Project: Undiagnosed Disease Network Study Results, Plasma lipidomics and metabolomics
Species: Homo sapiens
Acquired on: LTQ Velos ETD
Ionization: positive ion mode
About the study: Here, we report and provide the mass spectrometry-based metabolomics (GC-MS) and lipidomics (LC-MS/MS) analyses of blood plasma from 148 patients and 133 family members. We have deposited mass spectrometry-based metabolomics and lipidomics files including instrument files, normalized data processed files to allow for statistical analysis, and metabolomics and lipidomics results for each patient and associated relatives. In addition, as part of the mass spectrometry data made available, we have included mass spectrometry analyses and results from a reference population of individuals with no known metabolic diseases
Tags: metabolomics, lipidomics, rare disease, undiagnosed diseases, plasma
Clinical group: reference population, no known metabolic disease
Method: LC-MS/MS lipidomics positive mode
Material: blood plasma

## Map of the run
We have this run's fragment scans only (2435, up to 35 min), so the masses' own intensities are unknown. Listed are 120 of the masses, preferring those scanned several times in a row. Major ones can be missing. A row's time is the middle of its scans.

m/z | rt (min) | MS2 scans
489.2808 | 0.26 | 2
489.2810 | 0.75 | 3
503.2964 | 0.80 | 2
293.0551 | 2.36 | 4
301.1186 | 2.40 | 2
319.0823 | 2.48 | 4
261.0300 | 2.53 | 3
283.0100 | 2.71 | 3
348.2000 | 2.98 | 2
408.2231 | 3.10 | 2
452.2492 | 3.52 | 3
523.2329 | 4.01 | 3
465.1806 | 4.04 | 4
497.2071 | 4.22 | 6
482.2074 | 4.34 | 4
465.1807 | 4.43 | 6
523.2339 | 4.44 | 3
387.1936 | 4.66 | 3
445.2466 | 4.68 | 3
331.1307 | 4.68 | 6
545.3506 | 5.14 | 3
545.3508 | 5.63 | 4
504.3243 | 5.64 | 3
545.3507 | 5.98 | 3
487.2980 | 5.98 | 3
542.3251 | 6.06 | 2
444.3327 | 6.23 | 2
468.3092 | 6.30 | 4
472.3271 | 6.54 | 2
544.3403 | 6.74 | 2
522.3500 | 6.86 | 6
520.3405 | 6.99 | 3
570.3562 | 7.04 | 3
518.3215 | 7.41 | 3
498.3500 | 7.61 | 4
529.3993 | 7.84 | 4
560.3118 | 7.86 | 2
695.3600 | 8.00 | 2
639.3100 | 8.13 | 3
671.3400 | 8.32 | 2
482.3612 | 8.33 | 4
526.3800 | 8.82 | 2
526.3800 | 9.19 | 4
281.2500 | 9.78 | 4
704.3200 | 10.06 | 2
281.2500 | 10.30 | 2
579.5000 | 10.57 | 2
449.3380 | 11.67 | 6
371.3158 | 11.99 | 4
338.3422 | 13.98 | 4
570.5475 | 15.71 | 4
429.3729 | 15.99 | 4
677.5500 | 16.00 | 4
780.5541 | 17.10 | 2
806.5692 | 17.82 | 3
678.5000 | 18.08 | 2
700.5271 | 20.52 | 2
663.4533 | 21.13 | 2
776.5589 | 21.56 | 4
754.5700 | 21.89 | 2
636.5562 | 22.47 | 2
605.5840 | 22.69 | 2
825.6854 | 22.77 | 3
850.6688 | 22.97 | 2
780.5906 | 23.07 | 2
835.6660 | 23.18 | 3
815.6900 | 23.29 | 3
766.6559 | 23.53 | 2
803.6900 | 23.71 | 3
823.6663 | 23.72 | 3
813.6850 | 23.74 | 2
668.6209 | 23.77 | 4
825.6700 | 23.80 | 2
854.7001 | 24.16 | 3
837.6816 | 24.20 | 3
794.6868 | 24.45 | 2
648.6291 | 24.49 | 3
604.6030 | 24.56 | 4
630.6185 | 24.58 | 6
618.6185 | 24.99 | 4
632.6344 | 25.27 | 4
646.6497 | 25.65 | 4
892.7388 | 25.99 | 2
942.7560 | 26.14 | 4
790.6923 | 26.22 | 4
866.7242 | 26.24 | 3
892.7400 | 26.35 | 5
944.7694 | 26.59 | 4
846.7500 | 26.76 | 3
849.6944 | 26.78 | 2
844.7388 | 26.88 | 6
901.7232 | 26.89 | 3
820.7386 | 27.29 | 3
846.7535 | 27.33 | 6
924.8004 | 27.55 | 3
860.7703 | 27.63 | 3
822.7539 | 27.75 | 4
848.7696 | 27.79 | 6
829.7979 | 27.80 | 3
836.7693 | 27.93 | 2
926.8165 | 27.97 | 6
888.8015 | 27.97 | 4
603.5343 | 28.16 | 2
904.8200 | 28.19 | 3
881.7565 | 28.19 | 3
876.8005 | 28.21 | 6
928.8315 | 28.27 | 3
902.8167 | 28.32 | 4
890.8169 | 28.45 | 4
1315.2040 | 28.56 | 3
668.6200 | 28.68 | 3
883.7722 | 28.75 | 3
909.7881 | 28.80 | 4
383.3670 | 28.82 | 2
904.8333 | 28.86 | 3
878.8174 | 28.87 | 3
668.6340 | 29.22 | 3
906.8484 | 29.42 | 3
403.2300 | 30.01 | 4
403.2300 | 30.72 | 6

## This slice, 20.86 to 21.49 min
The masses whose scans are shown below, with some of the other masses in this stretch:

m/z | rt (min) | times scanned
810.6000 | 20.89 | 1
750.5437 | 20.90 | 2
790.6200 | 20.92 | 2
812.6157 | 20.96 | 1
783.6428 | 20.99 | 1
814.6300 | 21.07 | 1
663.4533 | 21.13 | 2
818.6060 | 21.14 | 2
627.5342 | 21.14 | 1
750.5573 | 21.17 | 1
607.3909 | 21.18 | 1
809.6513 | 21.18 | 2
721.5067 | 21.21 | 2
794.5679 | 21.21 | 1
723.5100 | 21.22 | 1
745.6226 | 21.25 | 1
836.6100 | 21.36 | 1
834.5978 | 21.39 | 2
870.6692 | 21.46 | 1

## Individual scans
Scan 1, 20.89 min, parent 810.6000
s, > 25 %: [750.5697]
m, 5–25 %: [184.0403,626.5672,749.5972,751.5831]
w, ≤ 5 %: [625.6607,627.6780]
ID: Best ion formula, uncertain: C46H85NO8P+. A better scan would help confirm this. Much of the strong signal is not assigned to this ion.

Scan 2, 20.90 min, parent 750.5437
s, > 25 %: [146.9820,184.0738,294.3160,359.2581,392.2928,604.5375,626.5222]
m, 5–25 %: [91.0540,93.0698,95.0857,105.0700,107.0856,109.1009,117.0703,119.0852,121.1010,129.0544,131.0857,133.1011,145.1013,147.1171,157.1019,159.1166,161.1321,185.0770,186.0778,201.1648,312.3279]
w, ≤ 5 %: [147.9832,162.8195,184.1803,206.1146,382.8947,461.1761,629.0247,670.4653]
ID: The ion is C43H77NO7P+. Likely class: Glycerophospholipids.

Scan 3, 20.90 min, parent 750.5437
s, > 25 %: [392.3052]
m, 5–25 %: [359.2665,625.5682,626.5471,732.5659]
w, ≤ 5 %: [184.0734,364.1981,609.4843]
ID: C43H77NO7P+; most likely C43H78NO8P as [M+H-H2O]+. No structure assigned.

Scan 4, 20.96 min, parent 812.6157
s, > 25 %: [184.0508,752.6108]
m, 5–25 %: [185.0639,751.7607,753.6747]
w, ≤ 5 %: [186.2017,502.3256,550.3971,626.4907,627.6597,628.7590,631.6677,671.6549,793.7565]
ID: Best ion formula, uncertain: C46H87NO8P+.

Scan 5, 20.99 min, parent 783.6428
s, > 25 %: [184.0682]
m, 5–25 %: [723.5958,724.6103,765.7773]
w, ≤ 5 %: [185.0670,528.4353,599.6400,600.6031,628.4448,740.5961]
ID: Best ion formula, uncertain: C45H88N2O6P+.

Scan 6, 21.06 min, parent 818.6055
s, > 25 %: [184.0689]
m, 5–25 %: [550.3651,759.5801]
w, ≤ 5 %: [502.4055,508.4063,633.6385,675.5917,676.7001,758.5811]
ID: Best ion formula, uncertain: C48H85NO7P+.

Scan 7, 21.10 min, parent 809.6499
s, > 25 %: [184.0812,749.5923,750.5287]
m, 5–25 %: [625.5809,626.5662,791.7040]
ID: Tentatively the lipid SM 42:4;O2 (C47H89N2O6P, [M+H]+). A better scan would help confirm this.

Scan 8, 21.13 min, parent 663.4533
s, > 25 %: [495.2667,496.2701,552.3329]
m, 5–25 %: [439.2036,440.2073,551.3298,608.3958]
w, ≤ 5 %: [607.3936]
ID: [M+H]+ of C42H63O4P, probably Tris(2,4-di-tert-butylphenyl)phosphate, CC(C)(C)c1ccc(OP(=O)(Oc2ccc(C(C)(C)C)cc2C(C)(C)C)Oc2ccc(C(C)(C)C)cc2C(C)(C)C)c(C(C)(C)C)c1.

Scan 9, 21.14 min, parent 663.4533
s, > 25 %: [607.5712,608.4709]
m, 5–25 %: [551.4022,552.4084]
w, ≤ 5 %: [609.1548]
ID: The ion is C42H64O4P+. A better scan would help confirm this. Much of the strong signal is not assigned to this ion.

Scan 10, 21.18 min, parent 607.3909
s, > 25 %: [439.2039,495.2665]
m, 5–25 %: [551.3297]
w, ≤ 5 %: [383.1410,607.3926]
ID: C38H56O4P+; most likely C38H55O4P as [M+H]+. No structure assigned. Likely class: Organic phosphoric acids and derivatives.
Candidates for C38H55O4P [M+H]+, with the chance of each:
  CC(C)(C)c1ccc(OP(=O)(Oc2ccc(C(C)(C)C)cc2C(C)(C)C)Oc2ccc(C(C)(C)C)cc2C(C)(C)C)cc1 (in silico): 16%
  (2-tert-butylphenyl) bis(2,4-ditert-butylphenyl) phosphate, CC(C)(C)c1ccc(OP(=O)(Oc2ccccc2C(C)(C)C)Oc2ccc(C(C)(C)C)cc2C(C)(C)C)c(C(C)(C)C)c1: 4%
  not listed: 80%

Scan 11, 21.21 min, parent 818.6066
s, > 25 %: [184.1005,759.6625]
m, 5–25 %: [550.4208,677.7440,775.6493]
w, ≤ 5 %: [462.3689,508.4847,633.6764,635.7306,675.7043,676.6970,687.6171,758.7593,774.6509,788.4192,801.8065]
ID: Likely the lipid PC O-40:7 (C48H84NO7P, [M+H]+). A better scan would help confirm this.

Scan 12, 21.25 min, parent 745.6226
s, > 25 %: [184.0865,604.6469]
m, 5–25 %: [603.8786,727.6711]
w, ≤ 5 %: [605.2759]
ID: Best ion formula, uncertain: C42H86N2O6P+.

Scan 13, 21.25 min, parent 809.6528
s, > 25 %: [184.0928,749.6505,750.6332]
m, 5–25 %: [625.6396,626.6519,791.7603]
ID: Best ion formula, uncertain: C47H90N2O6P+. A better scan would help confirm this.

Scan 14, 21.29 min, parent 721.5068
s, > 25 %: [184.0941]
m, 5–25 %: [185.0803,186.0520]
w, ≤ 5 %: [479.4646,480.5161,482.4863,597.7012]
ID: Best ion formula, uncertain: C38H73O12+. A better scan would help confirm this. Much of the strong signal is not assigned to this ion.

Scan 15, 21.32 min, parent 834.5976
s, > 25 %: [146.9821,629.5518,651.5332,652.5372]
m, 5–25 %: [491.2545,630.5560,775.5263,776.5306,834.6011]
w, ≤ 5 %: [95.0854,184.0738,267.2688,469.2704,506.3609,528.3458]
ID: Best ion formula, uncertain: C46H86NNaO8P+.

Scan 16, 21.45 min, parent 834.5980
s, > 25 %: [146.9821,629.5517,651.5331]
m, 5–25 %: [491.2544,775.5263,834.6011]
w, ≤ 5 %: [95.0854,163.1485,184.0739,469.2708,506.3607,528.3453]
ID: Best ion formula, uncertain: C46H86NNaO8P+. Likely class: Glycerophospholipids.

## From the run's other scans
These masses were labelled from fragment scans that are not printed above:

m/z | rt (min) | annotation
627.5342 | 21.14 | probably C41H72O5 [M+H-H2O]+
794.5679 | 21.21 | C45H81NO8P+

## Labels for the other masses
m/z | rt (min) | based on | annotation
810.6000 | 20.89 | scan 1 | tentatively C46H85NO8P+ (the spectrum may be mixed)
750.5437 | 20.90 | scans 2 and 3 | probably C43H78NO8P [M+H-H2O]+
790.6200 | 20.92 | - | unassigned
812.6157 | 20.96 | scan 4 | tentatively C46H87NO8P+
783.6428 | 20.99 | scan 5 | tentatively C45H88N2O6P+
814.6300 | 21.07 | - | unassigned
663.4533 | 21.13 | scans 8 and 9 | likely Tris(2,4-di-tert-butylphenyl)phosphate, C42H63O4P [M+H]+, usually a lab contaminant
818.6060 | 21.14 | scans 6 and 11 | likely PC O-40:7, C48H84NO7P [M+H]+
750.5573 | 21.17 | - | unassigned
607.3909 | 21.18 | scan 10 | probably C38H55O4P [M+H]+
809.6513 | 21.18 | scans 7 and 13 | tentatively SM 42:4;O2, C47H89N2O6P [M+H]+
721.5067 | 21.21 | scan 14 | tentatively C38H73O12+ (the spectrum may be mixed)
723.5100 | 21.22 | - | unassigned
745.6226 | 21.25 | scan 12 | tentatively C42H86N2O6P+
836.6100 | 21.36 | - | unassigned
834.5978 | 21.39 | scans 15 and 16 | tentatively C46H86NNaO8P+
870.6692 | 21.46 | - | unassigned